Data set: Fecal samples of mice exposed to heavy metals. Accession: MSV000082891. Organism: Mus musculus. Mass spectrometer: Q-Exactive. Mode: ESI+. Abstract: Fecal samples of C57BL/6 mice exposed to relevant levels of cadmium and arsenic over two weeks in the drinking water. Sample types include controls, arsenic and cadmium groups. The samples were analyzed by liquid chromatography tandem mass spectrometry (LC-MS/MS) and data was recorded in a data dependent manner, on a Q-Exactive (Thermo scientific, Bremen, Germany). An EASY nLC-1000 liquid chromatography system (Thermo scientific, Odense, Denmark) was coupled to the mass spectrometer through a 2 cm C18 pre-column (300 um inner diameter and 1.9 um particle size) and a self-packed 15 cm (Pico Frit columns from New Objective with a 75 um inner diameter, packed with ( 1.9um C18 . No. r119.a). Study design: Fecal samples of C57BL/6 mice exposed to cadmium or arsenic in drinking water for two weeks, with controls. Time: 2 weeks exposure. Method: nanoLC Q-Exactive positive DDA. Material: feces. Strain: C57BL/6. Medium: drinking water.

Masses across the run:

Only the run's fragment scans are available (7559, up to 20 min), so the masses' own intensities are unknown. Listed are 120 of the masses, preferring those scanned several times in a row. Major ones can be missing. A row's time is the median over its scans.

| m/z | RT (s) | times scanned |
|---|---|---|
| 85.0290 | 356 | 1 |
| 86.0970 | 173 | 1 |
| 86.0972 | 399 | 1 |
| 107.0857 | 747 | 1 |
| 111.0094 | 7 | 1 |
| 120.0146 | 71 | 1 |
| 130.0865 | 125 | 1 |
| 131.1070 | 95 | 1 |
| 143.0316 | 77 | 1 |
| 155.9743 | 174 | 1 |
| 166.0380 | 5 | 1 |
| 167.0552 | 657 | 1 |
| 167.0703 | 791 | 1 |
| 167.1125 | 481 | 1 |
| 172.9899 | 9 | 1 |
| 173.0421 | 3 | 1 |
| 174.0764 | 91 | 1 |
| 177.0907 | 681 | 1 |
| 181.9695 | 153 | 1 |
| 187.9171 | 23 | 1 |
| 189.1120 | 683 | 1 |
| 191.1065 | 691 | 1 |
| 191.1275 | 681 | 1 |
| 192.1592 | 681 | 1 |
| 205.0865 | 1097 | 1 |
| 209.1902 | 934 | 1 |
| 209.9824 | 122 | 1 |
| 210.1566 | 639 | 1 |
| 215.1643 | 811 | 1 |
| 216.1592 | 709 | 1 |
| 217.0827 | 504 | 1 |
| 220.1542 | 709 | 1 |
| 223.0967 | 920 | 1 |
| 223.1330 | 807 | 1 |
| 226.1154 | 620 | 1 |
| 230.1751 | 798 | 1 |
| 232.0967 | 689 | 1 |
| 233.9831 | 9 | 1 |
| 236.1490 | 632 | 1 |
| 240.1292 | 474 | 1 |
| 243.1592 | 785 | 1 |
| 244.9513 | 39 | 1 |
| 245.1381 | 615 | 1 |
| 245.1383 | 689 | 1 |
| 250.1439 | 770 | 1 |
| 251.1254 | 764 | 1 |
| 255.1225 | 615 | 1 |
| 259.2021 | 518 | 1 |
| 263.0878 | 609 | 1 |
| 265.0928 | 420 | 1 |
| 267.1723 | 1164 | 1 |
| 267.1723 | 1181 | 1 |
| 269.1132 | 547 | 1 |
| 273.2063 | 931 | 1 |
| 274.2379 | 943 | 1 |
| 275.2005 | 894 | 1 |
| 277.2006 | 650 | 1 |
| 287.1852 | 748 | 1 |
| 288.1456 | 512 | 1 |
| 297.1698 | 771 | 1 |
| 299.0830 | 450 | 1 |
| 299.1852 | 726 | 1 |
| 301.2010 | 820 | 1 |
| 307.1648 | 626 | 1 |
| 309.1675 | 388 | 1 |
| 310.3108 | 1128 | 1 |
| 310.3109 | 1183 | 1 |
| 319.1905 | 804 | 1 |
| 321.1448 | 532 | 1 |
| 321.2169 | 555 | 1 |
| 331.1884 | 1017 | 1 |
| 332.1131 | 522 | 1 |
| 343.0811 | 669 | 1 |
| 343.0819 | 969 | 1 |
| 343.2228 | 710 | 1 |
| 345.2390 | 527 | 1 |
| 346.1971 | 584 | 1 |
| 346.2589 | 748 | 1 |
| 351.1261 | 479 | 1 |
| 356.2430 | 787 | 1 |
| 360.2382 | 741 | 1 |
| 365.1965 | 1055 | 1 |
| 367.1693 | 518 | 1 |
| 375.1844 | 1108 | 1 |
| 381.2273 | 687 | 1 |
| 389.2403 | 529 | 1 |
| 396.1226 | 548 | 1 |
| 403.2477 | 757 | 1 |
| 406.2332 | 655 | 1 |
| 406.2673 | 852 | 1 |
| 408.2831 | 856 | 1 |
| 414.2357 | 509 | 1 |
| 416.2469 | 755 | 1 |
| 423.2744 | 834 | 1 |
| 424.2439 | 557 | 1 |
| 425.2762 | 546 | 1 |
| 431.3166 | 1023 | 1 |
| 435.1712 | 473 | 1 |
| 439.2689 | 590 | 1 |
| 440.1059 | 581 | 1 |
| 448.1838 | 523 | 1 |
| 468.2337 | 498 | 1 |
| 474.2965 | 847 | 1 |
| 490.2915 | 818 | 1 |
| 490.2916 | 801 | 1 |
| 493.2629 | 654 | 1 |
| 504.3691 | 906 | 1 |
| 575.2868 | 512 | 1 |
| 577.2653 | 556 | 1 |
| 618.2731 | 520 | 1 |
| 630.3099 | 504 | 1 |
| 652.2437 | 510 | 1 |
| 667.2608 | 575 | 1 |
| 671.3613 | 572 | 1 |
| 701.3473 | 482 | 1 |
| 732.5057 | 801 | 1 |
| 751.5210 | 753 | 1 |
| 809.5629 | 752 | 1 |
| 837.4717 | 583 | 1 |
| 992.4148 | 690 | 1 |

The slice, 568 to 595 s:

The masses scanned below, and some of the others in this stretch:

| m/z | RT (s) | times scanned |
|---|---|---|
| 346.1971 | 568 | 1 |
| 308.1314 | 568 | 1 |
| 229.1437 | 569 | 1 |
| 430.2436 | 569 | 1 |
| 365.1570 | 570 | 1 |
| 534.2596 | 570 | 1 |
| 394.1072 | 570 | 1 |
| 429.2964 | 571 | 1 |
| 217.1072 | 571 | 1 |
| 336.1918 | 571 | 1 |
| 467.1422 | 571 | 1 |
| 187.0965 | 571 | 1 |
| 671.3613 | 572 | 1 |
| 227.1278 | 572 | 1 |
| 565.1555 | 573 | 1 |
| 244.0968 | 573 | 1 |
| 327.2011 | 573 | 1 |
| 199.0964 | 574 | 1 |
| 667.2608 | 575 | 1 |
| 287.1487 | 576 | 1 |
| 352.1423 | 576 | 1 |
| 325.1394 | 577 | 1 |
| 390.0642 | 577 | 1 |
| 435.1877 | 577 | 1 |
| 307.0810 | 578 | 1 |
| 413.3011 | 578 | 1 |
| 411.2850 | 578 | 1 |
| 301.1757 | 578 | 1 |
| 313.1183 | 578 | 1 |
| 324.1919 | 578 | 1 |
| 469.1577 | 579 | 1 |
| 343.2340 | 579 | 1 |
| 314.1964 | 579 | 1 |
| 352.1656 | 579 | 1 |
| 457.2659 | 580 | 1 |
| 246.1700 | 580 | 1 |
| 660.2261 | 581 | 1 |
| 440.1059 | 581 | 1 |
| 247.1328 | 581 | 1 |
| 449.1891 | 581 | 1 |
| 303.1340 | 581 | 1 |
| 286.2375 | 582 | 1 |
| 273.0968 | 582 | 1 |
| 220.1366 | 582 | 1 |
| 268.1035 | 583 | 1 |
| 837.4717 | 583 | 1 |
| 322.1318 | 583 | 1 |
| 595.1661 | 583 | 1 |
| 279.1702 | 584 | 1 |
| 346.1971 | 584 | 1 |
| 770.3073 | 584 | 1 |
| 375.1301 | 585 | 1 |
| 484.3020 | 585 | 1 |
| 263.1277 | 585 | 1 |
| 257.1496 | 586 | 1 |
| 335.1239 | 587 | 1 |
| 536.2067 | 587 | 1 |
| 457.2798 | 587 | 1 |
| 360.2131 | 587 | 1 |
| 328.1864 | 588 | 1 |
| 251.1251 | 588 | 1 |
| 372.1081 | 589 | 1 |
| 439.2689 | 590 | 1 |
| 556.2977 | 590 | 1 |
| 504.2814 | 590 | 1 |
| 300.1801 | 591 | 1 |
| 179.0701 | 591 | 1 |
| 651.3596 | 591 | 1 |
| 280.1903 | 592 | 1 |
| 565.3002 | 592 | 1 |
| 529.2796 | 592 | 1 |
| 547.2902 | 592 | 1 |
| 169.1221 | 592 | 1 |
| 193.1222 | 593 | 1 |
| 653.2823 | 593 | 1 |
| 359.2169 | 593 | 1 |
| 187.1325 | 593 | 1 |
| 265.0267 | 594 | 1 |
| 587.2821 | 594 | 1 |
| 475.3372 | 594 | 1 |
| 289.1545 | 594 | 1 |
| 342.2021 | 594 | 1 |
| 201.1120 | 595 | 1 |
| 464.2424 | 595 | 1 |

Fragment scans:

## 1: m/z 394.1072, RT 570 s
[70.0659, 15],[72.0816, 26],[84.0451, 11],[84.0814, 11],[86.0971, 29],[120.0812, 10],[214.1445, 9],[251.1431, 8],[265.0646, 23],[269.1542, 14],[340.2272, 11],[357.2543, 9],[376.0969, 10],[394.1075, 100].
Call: Best ion formula, uncertain: C17H20N3O6S+. Confidence 0.56.
Peaks:
70.0659 C4H8N+
72.0816 C4H10N+
84.0451 C4H6NO+
84.0814 C5H10N+
86.0971 C5H12N+
120.0812 C8H10N+
251.1431 C16H17N3+•
265.0646 C12H13N2O3S+
269.1542 C16H19N3O+•
376.0969 C17H18N3O5S+
394.1075 C17H20N3O6S+ (precursor)

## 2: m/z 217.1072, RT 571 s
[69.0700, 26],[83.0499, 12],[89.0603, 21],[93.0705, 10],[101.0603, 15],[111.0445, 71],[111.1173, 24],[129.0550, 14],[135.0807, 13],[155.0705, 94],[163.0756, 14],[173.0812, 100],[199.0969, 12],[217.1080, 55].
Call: C10H17O5+; most likely C10H16O5 as [M+H]+. No structure assigned. Confidence 0.71.
Peaks:
69.0700 C5H9+
83.0499 C5H7O+
89.0603 C4H9O2+
93.0705 C7H9+
101.0603 C5H9O2+
111.0445 C6H7O2+
111.1173 C8H15+
129.0550 C6H9O3+
135.0807 C9H11O+
155.0705 C8H11O3+
163.0756 C10H11O2+
173.0812 C8H13O4+
199.0969 C10H15O4+
217.1080 C10H17O5+ (precursor)

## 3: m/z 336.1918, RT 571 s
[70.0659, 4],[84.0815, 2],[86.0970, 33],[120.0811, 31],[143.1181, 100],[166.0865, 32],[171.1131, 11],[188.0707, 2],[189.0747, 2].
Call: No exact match. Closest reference: H-Leu-Phe-OH, CC(C)CC(N)C(=O)NC(Cc1ccccc1)C(=O)O ([M+H]+ 279.1703), shifted by +57.0215 (+C2H3NO). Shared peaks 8, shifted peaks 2. Formula C17H25N3O4, [M+H]+. The formula is firmer than the structure.
Peaks:
70.0659 C4H8N+
84.0815 C5H10N+
86.0970 C5H12N+
120.0811 C8H10N+
143.1181 C7H15N2O+
166.0865 C9H12NO2+

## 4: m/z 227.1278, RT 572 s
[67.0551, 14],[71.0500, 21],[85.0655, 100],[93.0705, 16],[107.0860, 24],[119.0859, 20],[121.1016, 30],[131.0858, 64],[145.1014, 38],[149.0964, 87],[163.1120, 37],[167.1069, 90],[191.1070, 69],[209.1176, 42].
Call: Level 3: C12H18O4 | [M+H]+ | 12-hydroxyjasmonic acid or isomer | O=C(O)CC1CCC(=O)C1CC=CCCO. (Lipids and lipid-like molecules > Fatty Acyls).
Peaks:
85.0655 C5H9O+
93.0705 C7H9+
107.0860 C8H11+
119.0859 C9H11+
121.1016 C9H13+
131.0858 C10H11+
145.1014 C11H13+
149.0964 C10H13O+
163.1120 C11H15O+
167.1069 C10H15O2+
191.1070 C12H15O2+
209.1176 C12H17O3+

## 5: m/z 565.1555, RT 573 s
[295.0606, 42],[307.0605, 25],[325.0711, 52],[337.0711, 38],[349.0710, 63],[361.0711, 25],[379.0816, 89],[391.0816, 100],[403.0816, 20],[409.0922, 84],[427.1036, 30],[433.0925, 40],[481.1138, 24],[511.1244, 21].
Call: The ion is C26H29O14+.

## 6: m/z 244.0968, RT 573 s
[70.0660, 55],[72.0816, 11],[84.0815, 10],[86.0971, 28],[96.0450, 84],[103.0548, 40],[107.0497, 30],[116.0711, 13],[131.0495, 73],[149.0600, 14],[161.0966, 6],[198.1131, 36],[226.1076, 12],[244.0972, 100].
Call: The ion is C14H14NO3+. Confidence 0.99.
Possible structures for C14H14NO3 [M]+ (probability):
2-(3-hydroxypyridin-1-ium-1-yl)-3-phenylpropanoate, O=C(O)C(Cc1ccccc1)[n+]1cccc(O)c1 0.11
something else 0.89
Peaks:
70.0660 C4H8N+
96.0450 C5H6NO+
103.0548 C8H7+
107.0497 C7H7O+
131.0495 C9H7O+
149.0600 C9H9O2+
161.0966 C11H13O+
244.0972 C14H14NO3+ (precursor)

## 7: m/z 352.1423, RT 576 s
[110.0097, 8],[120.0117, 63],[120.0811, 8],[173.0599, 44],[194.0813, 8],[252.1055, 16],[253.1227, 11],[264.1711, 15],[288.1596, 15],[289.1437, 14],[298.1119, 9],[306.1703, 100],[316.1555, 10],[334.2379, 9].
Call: Candidate ion formulas, none certain: C14H26NO7S+, score 0.36. Small ions: 120.0811 C8H10N+.

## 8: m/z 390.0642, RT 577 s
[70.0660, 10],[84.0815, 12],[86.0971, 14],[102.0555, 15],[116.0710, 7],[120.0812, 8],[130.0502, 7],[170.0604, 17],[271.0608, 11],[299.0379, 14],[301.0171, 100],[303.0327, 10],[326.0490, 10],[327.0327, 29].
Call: Candidate ion formulas, none certain: C18H16NO7S+, score 0.53. The first would be C18H15NO7S as [M+H]+. Under C18H16NO7S+: peaks explained: 327.0327 C17H11O5S+, 326.0490 C17H12NO4S+, 303.0327 C15H11O5S+, 301.0171 C15H9O5S+, 299.0379 C16H11O4S+, 271.0608 C15H11O5+, 170.0604 C11H8NO+, 130.0502 C5H8NO3+, 120.0812 C8H10N+, 102.0555 C4H8NO2+, 70.0660 C4H8N+. Precursor loses CH2O2 + H2O to 326.0490.

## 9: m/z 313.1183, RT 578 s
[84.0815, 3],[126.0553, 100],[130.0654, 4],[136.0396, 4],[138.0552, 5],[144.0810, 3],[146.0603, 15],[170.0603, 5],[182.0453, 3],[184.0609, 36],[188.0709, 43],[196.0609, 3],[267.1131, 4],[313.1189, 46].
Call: C17H17N2O4+; most likely C17H16N2O4 as [M+H]+. No structure assigned. Confidence 1.00.
Possible structures for C17H16N2O4 [M+H]+ (probability):
Calipyridone C, Cc1cc(O)cc(=O)n1C(Cc1c[nH]c2ccccc12)C(=O)O 0.50
2-(2,6-dihydroxyanilino)-3-(1H-indol-3-yl)propanoic acid, O=C(O)C(Cc1c[nH]c2ccccc12)Nc1c(O)cccc1O 0.03
something else 0.47
Peaks:
126.0553 C6H8NO2+
130.0654 C9H8N+
136.0396 C7H6NO2+
138.0552 C7H8NO2+
146.0603 C9H8NO+
170.0603 C11H8NO+
184.0609 C8H10NO4+
188.0709 C11H10NO2+
313.1189 C17H17N2O4+ (precursor)

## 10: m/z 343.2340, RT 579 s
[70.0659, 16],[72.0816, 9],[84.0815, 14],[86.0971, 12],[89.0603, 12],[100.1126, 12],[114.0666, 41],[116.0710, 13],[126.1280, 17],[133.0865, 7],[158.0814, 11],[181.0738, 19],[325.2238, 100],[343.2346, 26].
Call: Best ion formula, uncertain: C16H31N4O4+. Confidence 0.78.
Possible structures for C16H30N4O4 [M+H]+ (probability):
Pro-Lys-Val, CC(C)C(NC(=O)C(CCCCN)NC(=O)C1CCCN1)C(=O)O 0.14
Val-Lys-Pro, CC(C)C(N)C(=O)NC(CCCCN)C(=O)N1CCCC1C(=O)O 0.04
Lys-Val-Pro, CC(C)C(NC(=O)C(N)CCCCN)C(=O)N1CCCC1C(=O)O 0.04
something else 0.78
Peaks:
70.0659 C4H8N+
72.0816 C4H10N+
84.0815 C5H10N+
86.0971 C5H12N+
100.1126 C6H14N+
114.0666 C4H8N3O+
126.1280 C8H16N+
158.0814 C7H12NO3+
325.2238 C16H29N4O3+
343.2346 C16H31N4O4+ (precursor)

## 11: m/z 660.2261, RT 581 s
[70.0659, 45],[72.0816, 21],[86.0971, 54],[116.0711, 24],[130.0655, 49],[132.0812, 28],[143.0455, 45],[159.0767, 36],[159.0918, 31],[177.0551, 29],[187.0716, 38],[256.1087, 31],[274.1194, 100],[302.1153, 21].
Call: Small ions: 159.0918 C10H11N2+, 159.0767 C6H11N2O3+, 143.0455 C5H7N2O3+, 132.0812 C9H10N+, 130.0655 C9H8N+, 116.0711 C5H10NO2+, 86.0971 C5H12N+, 72.0816 C4H10N+, 70.0659 C4H8N+. Possible markers: 159.0918 (tryptophan immonium), 130.0655 (indole methylene), 86.0971 (leucine or isoleucine immonium).

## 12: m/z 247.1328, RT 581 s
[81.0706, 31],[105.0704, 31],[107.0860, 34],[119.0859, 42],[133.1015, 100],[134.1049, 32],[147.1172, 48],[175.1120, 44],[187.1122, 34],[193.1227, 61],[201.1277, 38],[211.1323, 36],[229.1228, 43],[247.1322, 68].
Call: Precursor loses H2O to 229.1228, CH2O2 to 201.1277, C2H4O2 to 187.1122. Small ions: 147.1172 C11H15+, 133.1015 C10H13+, 119.0859 C9H11+, 107.0860 C8H11+, 105.0704 C8H9+, 81.0706 C6H9+.

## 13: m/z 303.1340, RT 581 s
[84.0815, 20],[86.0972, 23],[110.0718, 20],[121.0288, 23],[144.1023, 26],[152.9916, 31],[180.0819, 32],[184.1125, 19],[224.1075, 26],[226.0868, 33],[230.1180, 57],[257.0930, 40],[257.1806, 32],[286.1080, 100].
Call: The ion is C16H19N2O4+. Confidence 0.91.
Peaks:
84.0815 C5H10N+
86.0972 C5H12N+
121.0288 C7H5O2+
144.1023 C7H14NO2+
180.0819 C13H10N+
184.1125 C13H14N+
224.1075 C15H14NO+
226.0868 C14H12NO2+
230.1180 C14H16NO2+
257.0930 C14H13N2O3+
286.1080 C16H16NO4+

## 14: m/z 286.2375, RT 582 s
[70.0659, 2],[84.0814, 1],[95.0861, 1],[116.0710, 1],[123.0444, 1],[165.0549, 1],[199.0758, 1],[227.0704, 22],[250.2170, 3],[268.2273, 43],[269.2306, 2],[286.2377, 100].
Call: C16H32NO3+; most likely C16H31NO3 as [M+H]+. No structure assigned. Confidence 0.91.
Possible structures for C16H31NO3 [M+H]+ (probability):
CC1NC(CCCCCCCCCC(=O)O)CCC1O (in silico) 0.14
something else 0.86
Peaks:
70.0659 C4H8N+
250.2170 C16H28NO+
268.2273 C16H30NO2+
286.2377 C16H32NO3+ (precursor)

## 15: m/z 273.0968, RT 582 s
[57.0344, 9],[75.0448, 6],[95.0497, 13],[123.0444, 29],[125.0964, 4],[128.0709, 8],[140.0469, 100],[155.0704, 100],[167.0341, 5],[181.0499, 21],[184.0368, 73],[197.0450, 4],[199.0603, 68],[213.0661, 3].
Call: C12H17O7+; most likely C12H16O7 as [M+H]+. No structure assigned. Confidence 0.98. Class: Benzene and substituted derivatives.
Possible structures for C12H16O7 [M+H]+ (probability):
COc1cc(C(=O)O)cc(OC)c1OCC(O)CO (in silico) 0.13
2,3-dihydroxypropyl 4-hydroxy-3,5-dimethoxybenzoate, COc1cc(C(=O)OCC(O)CO)cc(OC)c1O 0.10
COc1cc(C(=O)OC(CO)CO)cc(OC)c1O 0.10
COc1cc(C(=O)O)cc(OC)c1OC(CO)CO (in silico) 0.03
something else 0.64
Peaks:
57.0344 C3H5O+
75.0448 C3H7O2+
95.0497 C6H7O+
123.0444 C7H7O2+
125.0964 C8H13O+
140.0469 C7H8O3+•
155.0704 C8H11O3+
167.0341 C8H7O4+
181.0499 C9H9O4+
184.0368 C8H8O5+•
199.0603 C9H11O5+

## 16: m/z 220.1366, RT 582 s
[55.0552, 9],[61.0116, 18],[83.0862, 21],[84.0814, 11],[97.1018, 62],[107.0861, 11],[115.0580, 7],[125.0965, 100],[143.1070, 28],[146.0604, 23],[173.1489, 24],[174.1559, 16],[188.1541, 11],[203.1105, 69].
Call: The ion is C10H22NO2S+. Confidence 0.96.
Peaks:
55.0552 C4H7+
61.0116 C2H5S+
83.0862 C6H11+
84.0814 C5H10N+
97.1018 C7H13+
107.0861 C8H11+
115.0580 C6H11S+
125.0965 C8H13O+
143.1070 C8H15O2+
203.1105 C10H19O2S+

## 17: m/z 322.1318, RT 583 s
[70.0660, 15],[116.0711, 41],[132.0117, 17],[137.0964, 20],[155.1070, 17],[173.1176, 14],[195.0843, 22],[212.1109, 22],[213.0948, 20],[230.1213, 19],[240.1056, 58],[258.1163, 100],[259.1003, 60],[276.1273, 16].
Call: C13H24NO6S+; most likely C13H23NO6S as [M+H]+. No structure assigned. Confidence 0.97. Class: Carboxylic acids and derivatives.
Peaks:
70.0660 C4H8N+
116.0711 C5H10NO2+
132.0117 C4H6NO2S+
137.0964 C9H13O+
155.1070 C9H15O2+
173.1176 C9H17O3+
195.0843 C11H15OS+
212.1109 C11H18NOS+
213.0948 C11H17O2S+
230.1213 C11H20NO2S+
240.1056 C12H18NO2S+
258.1163 C12H20NO3S+
259.1003 C12H19O4S+
276.1273 C12H22NO4S+

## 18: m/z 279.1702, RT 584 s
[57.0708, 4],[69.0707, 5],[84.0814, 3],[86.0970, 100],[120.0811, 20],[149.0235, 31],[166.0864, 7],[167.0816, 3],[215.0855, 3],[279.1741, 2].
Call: The ion is C15H23N2O3+. Confidence 1.00. Class: Carboxylic acids and derivatives.
Peaks:
69.0707 C5H9+
86.0970 C5H12N+
120.0811 C8H10N+
149.0235 C8H5O3+
166.0864 C9H12NO2+
279.1741 C15H23N2O3+ (precursor)

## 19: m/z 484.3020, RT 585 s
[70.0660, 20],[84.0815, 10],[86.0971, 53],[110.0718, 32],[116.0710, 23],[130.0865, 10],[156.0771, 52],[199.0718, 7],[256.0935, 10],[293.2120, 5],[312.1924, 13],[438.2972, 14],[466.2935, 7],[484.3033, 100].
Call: Candidate ion formulas, none certain: C24H42N3O7+, score 0.61. The first would be C24H41N3O7 as [M+H]+. Under C24H42N3O7+: assigned ions: 466.2935 C24H40N3O6+, 438.2972 C23H40N3O5+, 312.1924 C15H26N3O4+, 293.2120 C18H29O3+, 256.0935 C10H14N3O5+, 199.0718 C8H11N2O4+, 156.0771 C6H10N3O2+, 130.0865 C6H12NO2+, 116.0710 C5H10NO2+, 110.0718 C5H8N3+, 86.0971 C5H12N+, 84.0815 C5H10N+, 70.0660 C4H8N+. Precursor loses H2O to 466.2935, CH2O2 to 438.2972.

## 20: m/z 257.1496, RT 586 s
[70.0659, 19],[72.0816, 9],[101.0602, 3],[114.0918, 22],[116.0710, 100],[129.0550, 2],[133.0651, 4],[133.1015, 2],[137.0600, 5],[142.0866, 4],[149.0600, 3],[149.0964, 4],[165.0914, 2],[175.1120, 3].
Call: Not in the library, but it fragments like Leucylproline (CC(C)CC(N)C(=O)N1CCCC1C(=O)O) offset by +27.9949 = +CO. 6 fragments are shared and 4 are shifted. Formula C12H20N2O4, [M+H]+. Treat the relationship as a lead only.
Peaks:
70.0659 C4H8N+
72.0816 C4H10N+
114.0918 C6H12NO+
116.0710 C5H10NO2+
133.0651 C9H9O+
149.0964 C10H13O+

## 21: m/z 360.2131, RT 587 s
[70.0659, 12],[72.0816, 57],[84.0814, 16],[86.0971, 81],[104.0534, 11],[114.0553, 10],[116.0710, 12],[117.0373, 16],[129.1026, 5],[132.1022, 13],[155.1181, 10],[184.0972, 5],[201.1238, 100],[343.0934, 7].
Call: C16H30N3O6+; most likely C16H29N3O6 as [M+H]+. No structure assigned. Confidence 0.95.
Peaks:
70.0659 C4H8N+
72.0816 C4H10N+
84.0814 C5H10N+
86.0971 C5H12N+
114.0553 C5H8NO2+
116.0710 C5H10NO2+
129.1026 C6H13N2O+
132.1022 C6H14NO2+
155.1181 C8H15N2O+
184.0972 C9H14NO3+
201.1238 C9H17N2O3+

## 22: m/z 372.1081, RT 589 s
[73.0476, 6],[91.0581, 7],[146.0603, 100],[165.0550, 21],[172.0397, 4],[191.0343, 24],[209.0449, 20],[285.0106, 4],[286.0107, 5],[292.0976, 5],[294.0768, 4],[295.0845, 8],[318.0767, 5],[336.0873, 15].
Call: C19H18NO7+; most likely C19H17NO7 as [M+H]+. No structure assigned. Confidence 0.80.
Peaks:
146.0603 C9H8NO+
165.0550 C9H9O3+
172.0397 C10H6NO2+
191.0343 C10H7O4+
209.0449 C10H9O5+
292.0976 C18H14NO3+
294.0768 C17H12NO4+
318.0767 C19H12NO4+
336.0873 C19H14NO5+

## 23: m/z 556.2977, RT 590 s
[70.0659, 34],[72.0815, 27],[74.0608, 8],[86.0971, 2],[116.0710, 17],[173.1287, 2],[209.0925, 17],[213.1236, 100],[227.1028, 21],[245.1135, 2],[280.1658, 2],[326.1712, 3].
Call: The ion is C25H42N5O9+. Confidence 0.99. Class: Polypeptides.
Peaks:
70.0659 C4H8N+
72.0815 C4H10N+
74.0608 C3H8NO+
116.0710 C5H10NO2+
209.0925 C10H13N2O3+
213.1236 C10H17N2O3+
227.1028 C10H15N2O4+

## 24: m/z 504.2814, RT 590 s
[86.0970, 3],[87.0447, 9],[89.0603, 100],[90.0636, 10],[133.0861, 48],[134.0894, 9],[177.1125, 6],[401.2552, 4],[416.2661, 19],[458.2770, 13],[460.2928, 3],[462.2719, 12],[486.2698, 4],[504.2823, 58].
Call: Best ion formula, uncertain: C25H38N5O6+. The call may need more than this one scan. Confidence 0.53.
Possible structures for C25H37N5O6 [M+H]+ (probability):
O=C(O)C1CCCN1C(=O)C1CCCN1C(=O)C1CCCN1C(=O)C1CCCN1C(=O)C1CCCN1 0.34
something else 0.66
Peaks:
87.0447 C4H7O2+
401.2552 C22H33N4O3+
416.2661 C22H34N5O3+
458.2770 C24H36N5O4+
462.2719 C23H36N5O5+
504.2823 C25H38N5O6+ (precursor)

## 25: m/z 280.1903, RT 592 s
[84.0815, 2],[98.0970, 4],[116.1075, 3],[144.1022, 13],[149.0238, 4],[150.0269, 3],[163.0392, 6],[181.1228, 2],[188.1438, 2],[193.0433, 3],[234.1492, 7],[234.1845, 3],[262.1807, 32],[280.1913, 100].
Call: C16H26NO3+; most likely C16H25NO3 as [M+H]+. No structure assigned. Confidence 0.84.
Peaks:
84.0815 C5H10N+
98.0970 C6H12N+
116.1075 C6H14NO+
144.1022 C7H14NO2+
149.0238 C8H5O3+
181.1228 C11H17O2+
188.1438 C13H18N+
234.1492 C14H20NO2+
262.1807 C16H24NO2+
280.1913 C16H26NO3+ (precursor)

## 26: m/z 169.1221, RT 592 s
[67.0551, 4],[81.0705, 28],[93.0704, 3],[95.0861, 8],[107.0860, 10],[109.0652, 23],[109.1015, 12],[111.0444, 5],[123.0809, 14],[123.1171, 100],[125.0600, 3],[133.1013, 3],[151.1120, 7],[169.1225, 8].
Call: C10H17O2+; most likely C10H16O2 as [M+H]+. No structure assigned. Confidence 0.76.
Possible structures for C10H16O2 [M+H]+ (probability):
Chrysanthemic acid, CC(C)=CC1C(C(=O)O)C1(C)C 0.10
CC1COC(=O)C2C(C)CCC12 0.07
something else 0.83
Peaks:
67.0551 C5H7+
81.0705 C6H9+
95.0861 C7H11+
107.0860 C8H11+
109.0652 C7H9O+
109.1015 C8H13+
111.0444 C6H7O2+
123.0809 C8H11O+
123.1171 C9H15+
151.1120 C10H15O+
169.1225 C10H17O2+ (precursor)

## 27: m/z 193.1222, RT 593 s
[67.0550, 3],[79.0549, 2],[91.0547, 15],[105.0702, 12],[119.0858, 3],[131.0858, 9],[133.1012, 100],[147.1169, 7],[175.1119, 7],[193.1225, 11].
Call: The ion is C12H17O2+. Confidence 1.00.
Peaks:
91.0547 C7H7+
105.0702 C8H9+
131.0858 C10H11+
133.1012 C10H13+
147.1169 C11H15+
175.1119 C12H15O+
193.1225 C12H17O2+ (precursor)

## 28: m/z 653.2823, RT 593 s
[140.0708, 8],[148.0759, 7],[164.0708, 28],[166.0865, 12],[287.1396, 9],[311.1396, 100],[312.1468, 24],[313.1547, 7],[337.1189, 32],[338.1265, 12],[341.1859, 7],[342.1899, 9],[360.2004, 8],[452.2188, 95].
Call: C36H40F3N2O6+ fits the precursor's mass; [M+H]+ of C36H39F3N2O6. Structure not assigned.
Peaks:
140.0708 C7H10NO2+
148.0759 C9H10NO+
164.0708 C9H10NO2+
166.0865 C9H12NO2+
312.1468 C15H22NO6+

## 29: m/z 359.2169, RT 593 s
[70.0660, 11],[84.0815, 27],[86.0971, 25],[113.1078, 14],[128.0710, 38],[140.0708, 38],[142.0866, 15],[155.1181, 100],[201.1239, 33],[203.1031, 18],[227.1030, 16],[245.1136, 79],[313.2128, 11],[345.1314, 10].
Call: C17H31N2O6+; most likely C17H30N2O6 as [M+H]+. No structure assigned. Confidence 0.96. Class: Carboxylic acids and derivatives.
Peaks:
70.0660 C4H8N+
84.0815 C5H10N+
86.0971 C5H12N+
113.1078 C6H13N2+
128.0710 C6H10NO2+
140.0708 C7H10NO2+
142.0866 C7H12NO2+
155.1181 C8H15N2O+
201.1239 C9H17N2O3+
203.1031 C8H15N2O4+
227.1030 C10H15N2O4+
245.1136 C10H17N2O5+
313.2128 C16H29N2O4+

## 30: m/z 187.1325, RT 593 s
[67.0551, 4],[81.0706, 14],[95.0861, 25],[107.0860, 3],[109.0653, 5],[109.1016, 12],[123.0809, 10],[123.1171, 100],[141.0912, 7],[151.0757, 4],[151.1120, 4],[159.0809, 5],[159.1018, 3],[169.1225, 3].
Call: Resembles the [M+H]+ spectrum of Geranic acid (CC(C)=CCCC(C)=CC(=O)O, m/z 169.1223); the precursor differs by +H2O. 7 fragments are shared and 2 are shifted. That gives C10H19O3+. Likely change: water added: a hydrated form, or a less dehydrated ion of the same compound. The link is tentative.
Peaks:
81.0706 C6H9+
95.0861 C7H11+
107.0860 C8H11+
109.0653 C7H9O+
109.1016 C8H13+
123.1171 C9H15+
151.1120 C10H15O+
169.1225 C10H17O2+

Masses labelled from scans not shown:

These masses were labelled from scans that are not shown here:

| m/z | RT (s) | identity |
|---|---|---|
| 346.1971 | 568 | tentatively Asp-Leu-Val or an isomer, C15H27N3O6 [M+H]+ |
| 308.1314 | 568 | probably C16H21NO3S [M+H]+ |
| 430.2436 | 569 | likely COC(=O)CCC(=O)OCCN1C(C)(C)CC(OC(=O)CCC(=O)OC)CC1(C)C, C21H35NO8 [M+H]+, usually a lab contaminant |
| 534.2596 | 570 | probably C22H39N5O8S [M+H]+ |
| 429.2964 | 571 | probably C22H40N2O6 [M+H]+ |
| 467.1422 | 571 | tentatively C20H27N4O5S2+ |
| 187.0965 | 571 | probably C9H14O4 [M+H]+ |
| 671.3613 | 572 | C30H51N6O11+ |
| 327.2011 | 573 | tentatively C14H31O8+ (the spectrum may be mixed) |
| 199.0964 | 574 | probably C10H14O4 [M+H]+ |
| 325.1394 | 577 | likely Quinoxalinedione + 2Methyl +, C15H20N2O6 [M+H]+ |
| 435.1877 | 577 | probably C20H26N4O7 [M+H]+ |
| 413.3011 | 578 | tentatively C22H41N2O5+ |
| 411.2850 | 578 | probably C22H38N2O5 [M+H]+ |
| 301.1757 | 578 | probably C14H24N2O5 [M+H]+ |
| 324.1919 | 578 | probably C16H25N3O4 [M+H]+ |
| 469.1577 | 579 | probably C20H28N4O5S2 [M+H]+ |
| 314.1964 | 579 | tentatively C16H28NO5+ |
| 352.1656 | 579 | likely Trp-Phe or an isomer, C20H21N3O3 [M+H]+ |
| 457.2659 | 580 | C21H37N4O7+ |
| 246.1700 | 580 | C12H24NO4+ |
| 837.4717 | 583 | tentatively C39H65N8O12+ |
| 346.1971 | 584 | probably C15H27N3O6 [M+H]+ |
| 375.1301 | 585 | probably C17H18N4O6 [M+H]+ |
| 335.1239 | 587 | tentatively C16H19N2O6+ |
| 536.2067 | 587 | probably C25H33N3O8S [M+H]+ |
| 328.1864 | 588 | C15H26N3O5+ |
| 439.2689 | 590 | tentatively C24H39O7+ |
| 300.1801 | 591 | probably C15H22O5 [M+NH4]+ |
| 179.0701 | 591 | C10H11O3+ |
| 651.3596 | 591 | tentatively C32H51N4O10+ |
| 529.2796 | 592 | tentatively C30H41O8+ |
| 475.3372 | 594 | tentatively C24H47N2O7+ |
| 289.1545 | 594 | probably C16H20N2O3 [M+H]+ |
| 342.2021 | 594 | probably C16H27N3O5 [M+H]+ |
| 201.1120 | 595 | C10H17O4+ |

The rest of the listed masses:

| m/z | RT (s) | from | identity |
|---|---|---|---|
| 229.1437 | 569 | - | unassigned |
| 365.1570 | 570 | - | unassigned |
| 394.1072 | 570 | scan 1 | tentatively C17H20N3O6S+ |
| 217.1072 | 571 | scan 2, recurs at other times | probably C10H16O5 [M+H]+ (perhaps background, or a peak's tail) |
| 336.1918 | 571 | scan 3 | probably C17H25N3O4 [M+H]+ |
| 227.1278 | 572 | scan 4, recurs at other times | tentatively 12-hydroxyjasmonic acid or an isomer, C12H18O4 [M+H]+ (perhaps background, or a peak's tail) |
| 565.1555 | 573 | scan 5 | probably C26H29O14+ |
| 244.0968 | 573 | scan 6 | C14H14NO3+ |
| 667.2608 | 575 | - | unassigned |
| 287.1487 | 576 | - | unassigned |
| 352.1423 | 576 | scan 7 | unassigned |
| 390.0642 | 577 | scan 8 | unassigned |
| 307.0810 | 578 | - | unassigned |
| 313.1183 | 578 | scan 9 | probably C17H16N2O4 [M+H]+ |
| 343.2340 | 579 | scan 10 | tentatively C16H31N4O4+ |
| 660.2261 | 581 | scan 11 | unassigned |
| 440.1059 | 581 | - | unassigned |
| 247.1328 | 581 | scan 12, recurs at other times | unassigned (perhaps background, or a peak's tail) |
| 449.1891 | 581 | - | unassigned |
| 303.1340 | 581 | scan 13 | C16H19N2O4+ |
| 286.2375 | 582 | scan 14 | probably C16H31NO3 [M+H]+ |
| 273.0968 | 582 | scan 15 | probably C12H16O7 [M+H]+ |
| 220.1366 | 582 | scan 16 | C10H22NO2S+ |
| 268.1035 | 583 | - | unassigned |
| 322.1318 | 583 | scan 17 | probably C13H23NO6S [M+H]+ |
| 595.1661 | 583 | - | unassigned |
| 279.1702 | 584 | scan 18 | C15H23N2O3+ |
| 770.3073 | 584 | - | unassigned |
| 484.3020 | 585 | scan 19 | unassigned |
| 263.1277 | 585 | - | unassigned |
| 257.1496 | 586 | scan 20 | probably C12H20N2O4 [M+H]+ |
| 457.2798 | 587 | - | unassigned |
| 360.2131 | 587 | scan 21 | probably C16H29N3O6 [M+H]+ |
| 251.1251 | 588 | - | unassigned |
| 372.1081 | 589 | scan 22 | probably C19H17NO7 [M+H]+ |
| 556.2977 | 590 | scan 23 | C25H42N5O9+ |
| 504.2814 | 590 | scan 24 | tentatively C25H38N5O6+ |
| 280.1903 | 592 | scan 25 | probably C16H25NO3 [M+H]+ |
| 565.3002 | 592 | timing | probably [2M+H]+ of the molecule that gives 300.1801 (C15H22O5) |
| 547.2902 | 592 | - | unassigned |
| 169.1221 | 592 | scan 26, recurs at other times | probably C10H16O2 [M+H]+ (perhaps background, or a peak's tail) |
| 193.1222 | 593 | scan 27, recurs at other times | C12H17O2+ (perhaps background, or a peak's tail) |
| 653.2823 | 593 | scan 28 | probably C36H39F3N2O6 [M+H]+ |
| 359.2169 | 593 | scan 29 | probably C17H30N2O6 [M+H]+ |
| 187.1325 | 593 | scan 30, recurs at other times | C10H19O3+ (perhaps background, or a peak's tail) |
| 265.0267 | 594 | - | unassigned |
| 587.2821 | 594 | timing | probably [2M+Na]+ of the molecule that gives 300.1801 (C15H22O5) |
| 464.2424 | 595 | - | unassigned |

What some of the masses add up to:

- At 591 s, 3 masses probably come from one molecule, C15H22O5: 300.1801 [M+NH4]+, 565.3002 [2M+H]+ and 587.2821 [2M+Na]+.